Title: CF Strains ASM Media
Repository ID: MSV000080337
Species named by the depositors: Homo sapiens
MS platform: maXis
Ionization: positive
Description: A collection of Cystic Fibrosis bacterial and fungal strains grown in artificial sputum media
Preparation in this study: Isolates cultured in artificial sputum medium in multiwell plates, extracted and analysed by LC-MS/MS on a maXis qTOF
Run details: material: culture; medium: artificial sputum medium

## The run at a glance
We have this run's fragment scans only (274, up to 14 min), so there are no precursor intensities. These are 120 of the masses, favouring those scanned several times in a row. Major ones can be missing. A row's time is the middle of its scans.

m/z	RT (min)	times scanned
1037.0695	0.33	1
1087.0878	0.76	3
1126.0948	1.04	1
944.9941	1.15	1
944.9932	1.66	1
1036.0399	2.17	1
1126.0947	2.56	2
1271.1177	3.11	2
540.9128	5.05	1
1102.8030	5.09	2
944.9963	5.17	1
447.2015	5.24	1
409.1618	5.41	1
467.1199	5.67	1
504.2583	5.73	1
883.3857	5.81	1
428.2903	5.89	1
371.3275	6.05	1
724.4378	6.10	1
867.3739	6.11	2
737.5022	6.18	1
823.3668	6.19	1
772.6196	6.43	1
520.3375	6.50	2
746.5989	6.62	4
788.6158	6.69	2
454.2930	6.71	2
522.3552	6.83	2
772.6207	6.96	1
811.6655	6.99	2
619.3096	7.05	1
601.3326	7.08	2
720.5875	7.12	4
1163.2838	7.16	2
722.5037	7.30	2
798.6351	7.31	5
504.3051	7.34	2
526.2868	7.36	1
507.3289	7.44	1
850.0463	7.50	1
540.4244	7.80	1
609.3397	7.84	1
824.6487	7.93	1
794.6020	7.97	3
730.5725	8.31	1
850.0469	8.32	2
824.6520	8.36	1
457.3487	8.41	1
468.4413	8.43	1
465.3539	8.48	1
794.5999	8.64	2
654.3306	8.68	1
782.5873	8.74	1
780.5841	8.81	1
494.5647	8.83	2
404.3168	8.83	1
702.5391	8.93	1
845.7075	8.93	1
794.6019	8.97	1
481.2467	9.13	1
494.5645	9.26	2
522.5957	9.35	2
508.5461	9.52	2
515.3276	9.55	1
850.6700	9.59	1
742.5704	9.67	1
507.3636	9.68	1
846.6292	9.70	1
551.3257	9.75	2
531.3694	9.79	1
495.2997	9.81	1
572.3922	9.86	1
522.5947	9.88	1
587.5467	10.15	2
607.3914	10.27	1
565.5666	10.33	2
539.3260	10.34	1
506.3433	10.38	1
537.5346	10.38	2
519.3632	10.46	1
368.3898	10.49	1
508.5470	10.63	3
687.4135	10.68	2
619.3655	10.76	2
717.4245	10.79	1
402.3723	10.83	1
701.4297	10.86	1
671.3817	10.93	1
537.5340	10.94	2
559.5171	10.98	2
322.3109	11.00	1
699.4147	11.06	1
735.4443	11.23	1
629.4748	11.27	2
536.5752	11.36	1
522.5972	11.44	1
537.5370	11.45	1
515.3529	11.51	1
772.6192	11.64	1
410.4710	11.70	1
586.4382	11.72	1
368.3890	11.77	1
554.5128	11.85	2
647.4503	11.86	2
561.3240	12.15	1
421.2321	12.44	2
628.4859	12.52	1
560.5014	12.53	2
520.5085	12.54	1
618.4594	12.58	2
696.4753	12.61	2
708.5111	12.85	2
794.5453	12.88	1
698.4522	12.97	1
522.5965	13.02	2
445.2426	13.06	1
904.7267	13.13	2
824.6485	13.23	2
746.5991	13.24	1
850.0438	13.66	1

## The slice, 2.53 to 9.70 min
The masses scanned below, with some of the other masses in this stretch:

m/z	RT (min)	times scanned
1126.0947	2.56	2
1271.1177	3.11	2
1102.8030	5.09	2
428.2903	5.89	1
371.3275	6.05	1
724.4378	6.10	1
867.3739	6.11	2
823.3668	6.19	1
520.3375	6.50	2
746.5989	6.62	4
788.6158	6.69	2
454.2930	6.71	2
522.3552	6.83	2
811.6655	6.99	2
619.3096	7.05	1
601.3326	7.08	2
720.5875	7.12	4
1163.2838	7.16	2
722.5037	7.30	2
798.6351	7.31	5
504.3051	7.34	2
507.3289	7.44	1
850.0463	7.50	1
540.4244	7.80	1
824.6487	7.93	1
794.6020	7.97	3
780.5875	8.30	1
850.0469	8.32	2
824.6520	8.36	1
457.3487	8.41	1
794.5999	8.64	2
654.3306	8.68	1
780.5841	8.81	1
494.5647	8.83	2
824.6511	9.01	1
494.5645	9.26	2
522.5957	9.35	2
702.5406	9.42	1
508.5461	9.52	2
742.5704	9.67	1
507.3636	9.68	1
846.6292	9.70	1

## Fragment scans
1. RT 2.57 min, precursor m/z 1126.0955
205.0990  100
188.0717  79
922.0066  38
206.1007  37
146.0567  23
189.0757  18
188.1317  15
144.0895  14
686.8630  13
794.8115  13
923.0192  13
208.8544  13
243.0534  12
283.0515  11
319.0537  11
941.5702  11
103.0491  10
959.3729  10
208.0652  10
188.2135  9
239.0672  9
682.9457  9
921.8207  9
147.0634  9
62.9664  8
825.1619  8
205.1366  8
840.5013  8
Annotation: Losses from the precursor: C8H13NO5 to 923.0192. Low-mass fragments fit 103.0491 C3H7N2O2+.

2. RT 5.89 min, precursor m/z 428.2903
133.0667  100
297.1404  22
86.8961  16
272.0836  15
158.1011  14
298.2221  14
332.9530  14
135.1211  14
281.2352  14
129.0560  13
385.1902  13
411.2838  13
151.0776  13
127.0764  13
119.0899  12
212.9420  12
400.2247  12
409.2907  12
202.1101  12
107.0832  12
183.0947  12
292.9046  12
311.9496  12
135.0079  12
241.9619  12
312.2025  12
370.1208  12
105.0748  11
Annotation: Tentative composition C25H38N3O3+. Some main peaks are unassigned, so the spectrum may be mixed.

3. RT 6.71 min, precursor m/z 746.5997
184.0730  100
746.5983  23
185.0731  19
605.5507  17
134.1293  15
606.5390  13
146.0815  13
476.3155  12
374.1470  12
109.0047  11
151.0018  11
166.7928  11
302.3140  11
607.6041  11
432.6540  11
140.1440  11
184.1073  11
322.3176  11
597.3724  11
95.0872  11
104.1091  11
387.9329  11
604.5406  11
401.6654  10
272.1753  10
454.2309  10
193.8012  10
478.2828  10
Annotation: Low-mass fragments fit 146.0815 C6H12NO3+, 140.1440 C9H18N+, 134.1293 C5H16N3O+.

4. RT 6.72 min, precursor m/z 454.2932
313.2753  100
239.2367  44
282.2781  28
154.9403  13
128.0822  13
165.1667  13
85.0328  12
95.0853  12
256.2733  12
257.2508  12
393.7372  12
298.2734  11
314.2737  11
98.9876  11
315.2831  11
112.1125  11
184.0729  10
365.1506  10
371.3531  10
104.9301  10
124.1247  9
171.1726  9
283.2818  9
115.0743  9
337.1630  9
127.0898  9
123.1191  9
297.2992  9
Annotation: The ion is C21H45NO7P+. Confidence 0.97.
Assigned peaks: 313.2753 C19H37O3+ (C2H8NO4P lost); 298.2734 C18H36NO2+ (C3H9O5P lost); 282.2781 C18H36NO+ (C3H9O6P lost); 239.2367 C16H31O+; 184.0729 C5H15NO4P+; 115.0743 C6H11O2+; 112.1125 C7H14N+; 95.0853 C7H11+

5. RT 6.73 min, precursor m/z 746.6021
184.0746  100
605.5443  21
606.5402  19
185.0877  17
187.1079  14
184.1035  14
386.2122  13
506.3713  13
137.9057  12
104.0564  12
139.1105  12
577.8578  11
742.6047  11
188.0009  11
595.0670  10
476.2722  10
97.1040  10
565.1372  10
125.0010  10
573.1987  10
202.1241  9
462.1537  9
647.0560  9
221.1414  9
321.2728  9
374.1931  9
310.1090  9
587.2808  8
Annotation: Level 3: PC O-34:1 | C42H84NO7P | [M+H]+. Sum composition; the individual chains are not resolved.
Assigned peaks: 202.1241 C13H16NO+; 139.1105 C9H15O+; 125.0010 C2H6O4P+

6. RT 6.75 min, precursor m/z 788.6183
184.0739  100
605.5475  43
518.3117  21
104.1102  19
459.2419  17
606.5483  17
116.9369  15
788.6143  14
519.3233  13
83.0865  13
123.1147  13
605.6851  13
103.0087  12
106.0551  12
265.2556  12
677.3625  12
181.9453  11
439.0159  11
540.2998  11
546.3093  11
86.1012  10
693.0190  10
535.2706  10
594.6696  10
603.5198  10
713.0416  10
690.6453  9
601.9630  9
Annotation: phosphatidylcholine; PC 36:1; C44H86NO8P; [M+H]+. Only the total of carbons and double bonds is known.
Assigned peaks: 788.6143 precursor; 690.6453 C44H84NO4+ (H3PO4 lost); 605.5475 C39H73O4+ (C5H14NO4P lost); 184.0739 C5H15NO4P+; 83.0865 C6H11+

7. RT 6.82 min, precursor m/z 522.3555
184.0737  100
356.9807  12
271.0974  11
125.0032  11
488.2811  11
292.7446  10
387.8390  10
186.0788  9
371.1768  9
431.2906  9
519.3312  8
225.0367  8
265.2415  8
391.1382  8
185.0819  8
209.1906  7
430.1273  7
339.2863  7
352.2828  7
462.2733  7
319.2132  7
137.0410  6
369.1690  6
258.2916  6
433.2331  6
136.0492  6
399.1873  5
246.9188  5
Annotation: The ion is C26H53NO7P+. Confidence 0.98.
Assigned peaks: 431.2906 C23H44O5P+ (C3H9NO2 lost); 352.2828 C21H38NO3+; 209.1906 C14H25O+; 185.0819 C9H13O4+; 184.0737 C5H15NO4P+

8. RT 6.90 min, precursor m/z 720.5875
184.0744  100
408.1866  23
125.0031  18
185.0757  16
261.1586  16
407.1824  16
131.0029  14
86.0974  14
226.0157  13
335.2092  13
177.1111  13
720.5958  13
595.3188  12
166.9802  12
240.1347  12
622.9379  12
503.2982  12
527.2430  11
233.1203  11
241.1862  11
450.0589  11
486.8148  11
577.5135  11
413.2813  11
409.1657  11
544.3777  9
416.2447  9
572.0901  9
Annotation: Level 3: PC O-32:0 | C40H82NO7P | [M+H]+.
Assigned peaks: 720.5958 precursor; 240.1347 C9H23NO4P+; 86.0974 C5H12N+

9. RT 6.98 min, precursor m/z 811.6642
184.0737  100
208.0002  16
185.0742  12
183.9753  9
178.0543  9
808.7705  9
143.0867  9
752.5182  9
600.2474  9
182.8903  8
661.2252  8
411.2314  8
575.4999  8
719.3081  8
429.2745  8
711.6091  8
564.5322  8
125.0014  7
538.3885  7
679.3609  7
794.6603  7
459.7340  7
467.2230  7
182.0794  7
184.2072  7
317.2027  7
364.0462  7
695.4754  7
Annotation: A weak lead: SM 42:3;O2, C47H91N2O6P, [M+H]+. Confidence 0.57.
Assigned peaks: 564.5322 C36H70NO3+; 208.0002 C5H7NO6P+; 184.2072 C12H26N+; 184.0737 C5H15NO4P+; 143.0867 C11H11+

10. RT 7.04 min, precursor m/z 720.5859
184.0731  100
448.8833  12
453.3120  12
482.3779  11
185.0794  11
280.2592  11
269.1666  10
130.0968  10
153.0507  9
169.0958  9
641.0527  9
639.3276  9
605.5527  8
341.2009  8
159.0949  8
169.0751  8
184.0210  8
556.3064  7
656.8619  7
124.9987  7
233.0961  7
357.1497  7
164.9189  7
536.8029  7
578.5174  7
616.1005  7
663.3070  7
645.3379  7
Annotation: Probably PC O-32:0, C40H82NO7P, as [M+H]+. Confidence 0.74.
Assigned peaks: 605.5527 C39H73O4+; 184.0731 C5H15NO4P+; 124.9987 C2H6O4P+

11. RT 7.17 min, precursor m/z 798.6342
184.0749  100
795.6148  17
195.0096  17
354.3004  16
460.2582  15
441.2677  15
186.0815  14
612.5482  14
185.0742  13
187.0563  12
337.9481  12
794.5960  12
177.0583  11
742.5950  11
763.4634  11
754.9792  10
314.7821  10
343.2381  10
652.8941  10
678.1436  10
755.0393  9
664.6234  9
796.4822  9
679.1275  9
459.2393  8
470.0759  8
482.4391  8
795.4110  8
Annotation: ether phosphatidylcholine; PC O-38:3; C46H88NO7P; [M+H]+. Only the total of carbons and double bonds is known.
Assigned peaks: 664.6234 C42H82NO4+ (C4H7O3P lost); 612.5482 C37H75NO3P+ (C9H14O4 lost); 354.3004 C21H40NO3+; 343.2381 C19H36O3P+

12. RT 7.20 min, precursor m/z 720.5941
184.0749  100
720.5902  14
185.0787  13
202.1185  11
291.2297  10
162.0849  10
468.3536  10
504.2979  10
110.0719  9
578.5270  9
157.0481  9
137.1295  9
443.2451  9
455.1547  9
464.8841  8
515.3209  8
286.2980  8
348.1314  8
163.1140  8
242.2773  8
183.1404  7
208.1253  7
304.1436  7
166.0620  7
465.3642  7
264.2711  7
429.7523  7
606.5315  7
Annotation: Level 3: PC O-32:0 | C40H82NO7P | [M+H]+. Only the total of carbons and double bonds is known.
Assigned peaks: 720.5902 precursor; 578.5270 C33H73NO4P+ (C7H10O3 lost); 291.2297 C19H31O2+; 166.0620 C5H13NO3P+

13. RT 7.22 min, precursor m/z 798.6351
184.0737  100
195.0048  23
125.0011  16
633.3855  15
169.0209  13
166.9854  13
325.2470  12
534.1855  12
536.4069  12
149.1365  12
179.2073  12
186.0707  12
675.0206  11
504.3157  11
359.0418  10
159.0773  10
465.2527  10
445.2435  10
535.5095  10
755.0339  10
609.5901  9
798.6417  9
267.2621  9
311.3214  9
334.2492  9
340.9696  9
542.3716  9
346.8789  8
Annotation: Lipid: PC O-38:3 (C46H88NO7P, [M+H]+).
Assigned peaks: 798.6417 precursor; 536.4069 C28H59NO6P+; 535.5095 C35H67O3+; 334.2492 C17H37NO3P+; 195.0048 C5H8O6P+; 184.0737 C5H15NO4P+; 125.0011 C2H6O4P+

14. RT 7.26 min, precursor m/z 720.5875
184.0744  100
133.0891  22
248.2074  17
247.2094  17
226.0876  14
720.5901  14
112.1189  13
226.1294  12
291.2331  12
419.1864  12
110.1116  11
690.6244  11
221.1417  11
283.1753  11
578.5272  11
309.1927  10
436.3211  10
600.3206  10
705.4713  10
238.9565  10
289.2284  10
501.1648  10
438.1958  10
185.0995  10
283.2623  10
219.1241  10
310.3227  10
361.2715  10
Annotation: [M+H]+ of PC O-32:0, C40H82NO7P (rule-based lipid annotation). Only the total of carbons and double bonds is known.
Assigned peaks: 720.5901 precursor; 578.5272 C33H73NO4P+ (C7H10O3 lost); 436.3211 C22H47NO5P+; 361.2715 C23H37O3+; 291.2331 C19H31O2+; 283.2623 C18H35O2+

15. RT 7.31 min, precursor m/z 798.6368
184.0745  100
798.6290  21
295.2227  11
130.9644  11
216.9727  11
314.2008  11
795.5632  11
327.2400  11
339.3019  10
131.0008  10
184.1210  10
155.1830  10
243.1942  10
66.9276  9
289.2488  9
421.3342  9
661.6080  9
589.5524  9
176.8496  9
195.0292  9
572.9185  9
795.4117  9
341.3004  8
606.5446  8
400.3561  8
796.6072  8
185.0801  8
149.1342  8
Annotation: [M+H]+ of PC O-38:3, C46H88NO7P (rule-based lipid annotation).
Assigned peaks: 798.6290 precursor; 606.5446 C38H72NO4+ (C8H17O3P lost); 400.3561 C27H46NO+; 339.3019 C25H39+; 243.1942 C14H27O3+

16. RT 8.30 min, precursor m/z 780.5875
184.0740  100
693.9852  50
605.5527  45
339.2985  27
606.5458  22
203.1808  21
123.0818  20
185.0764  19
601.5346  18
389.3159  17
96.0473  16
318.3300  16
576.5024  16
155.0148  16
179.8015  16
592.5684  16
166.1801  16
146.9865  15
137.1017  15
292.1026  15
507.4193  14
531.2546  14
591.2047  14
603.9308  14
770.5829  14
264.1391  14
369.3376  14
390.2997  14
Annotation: Tentative composition C45H83NO7P+.
Assigned peaks: 606.5458 C38H72NO4+ (C7H11O3P lost); 605.5527 C39H73O4+ (C6H10NO3P lost); 592.5684 C38H74NO3+ (C7H9O4P lost); 507.4193 C28H60O5P+; 390.2997 C24H40NO3+; 389.3159 C22H46O3P+; 369.3376 C23H45O3+; 264.1391 C18H18NO+; 203.1808 C15H23+; 184.0740 C5H15NO4P+; 123.0818 C8H11O+

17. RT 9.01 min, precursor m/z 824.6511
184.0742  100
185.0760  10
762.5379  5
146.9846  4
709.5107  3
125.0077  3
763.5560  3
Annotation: Tentative composition C48H91NO7P+. Confidence 0.66.

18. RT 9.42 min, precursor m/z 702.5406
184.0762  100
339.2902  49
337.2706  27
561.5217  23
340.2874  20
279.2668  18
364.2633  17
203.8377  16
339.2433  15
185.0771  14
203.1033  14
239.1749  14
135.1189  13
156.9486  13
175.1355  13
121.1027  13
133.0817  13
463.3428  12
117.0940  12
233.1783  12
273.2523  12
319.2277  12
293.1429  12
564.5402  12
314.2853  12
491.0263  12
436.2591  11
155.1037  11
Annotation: Tentative composition C39H77NO7P+. Confidence 0.57.
Assigned peaks: 561.5217 C37H69O3+ (C2H8NO4P lost); 340.2874 C20H38NO3+; 339.2902 C21H39O3+; 319.2277 C20H31O3+; 314.2853 C22H36N+; 279.2668 C19H35O+; 184.0762 C12H10NO+

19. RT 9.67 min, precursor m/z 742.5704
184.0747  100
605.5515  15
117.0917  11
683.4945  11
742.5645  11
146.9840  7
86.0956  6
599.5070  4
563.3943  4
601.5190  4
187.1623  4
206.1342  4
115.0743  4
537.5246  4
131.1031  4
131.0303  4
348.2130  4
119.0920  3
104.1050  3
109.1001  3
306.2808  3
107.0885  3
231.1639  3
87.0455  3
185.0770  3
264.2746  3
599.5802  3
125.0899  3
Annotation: Probably PC O-34:3, C42H80NO7P, as [M+H]+. Confidence 0.74.
Assigned peaks: 605.5515 C39H73O4+ (C3H8NO3P lost); 601.5190 C39H69O4+; 599.5070 C39H67O4+; 146.9840 C4H4O4P+; 117.0917 C6H13O2+; 86.0956 C5H12N+

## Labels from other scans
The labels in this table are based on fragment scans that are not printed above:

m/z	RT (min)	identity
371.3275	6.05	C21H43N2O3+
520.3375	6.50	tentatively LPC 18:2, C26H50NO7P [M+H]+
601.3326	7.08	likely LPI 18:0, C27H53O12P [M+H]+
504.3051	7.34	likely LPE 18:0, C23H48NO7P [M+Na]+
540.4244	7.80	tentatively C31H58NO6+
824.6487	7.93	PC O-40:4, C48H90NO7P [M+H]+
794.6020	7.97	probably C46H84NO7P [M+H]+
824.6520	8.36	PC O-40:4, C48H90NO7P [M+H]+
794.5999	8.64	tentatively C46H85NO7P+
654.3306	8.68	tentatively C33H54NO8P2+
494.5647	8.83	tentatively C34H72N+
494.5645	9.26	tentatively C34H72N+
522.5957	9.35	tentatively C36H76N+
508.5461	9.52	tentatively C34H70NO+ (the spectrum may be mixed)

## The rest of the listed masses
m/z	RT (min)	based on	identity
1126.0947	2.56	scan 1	unknown
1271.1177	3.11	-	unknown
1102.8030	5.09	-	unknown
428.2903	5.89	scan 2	tentatively C25H38N3O3+ (the spectrum may be mixed)
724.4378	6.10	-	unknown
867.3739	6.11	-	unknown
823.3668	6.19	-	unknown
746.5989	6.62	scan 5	PC O-34:1, C42H84NO7P [M+H]+
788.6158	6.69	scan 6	PC 36:1, C44H86NO8P [M+H]+
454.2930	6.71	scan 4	C21H45NO7P+
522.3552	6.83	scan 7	C26H53NO7P+
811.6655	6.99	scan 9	tentatively SM 42:3;O2, C47H91N2O6P [M+H]+
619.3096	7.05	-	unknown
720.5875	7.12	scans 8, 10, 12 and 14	PC O-32:0, C40H82NO7P [M+H]+
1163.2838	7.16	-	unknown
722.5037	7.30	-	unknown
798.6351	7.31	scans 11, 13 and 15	PC O-38:3, C46H88NO7P [M+H]+
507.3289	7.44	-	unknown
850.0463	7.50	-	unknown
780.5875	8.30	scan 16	tentatively C45H83NO7P+
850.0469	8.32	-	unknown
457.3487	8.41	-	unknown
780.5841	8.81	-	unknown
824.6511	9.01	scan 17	tentatively C48H91NO7P+
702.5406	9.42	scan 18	tentatively C39H77NO7P+
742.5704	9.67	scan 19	likely PC O-34:3, C42H80NO7P [M+H]+
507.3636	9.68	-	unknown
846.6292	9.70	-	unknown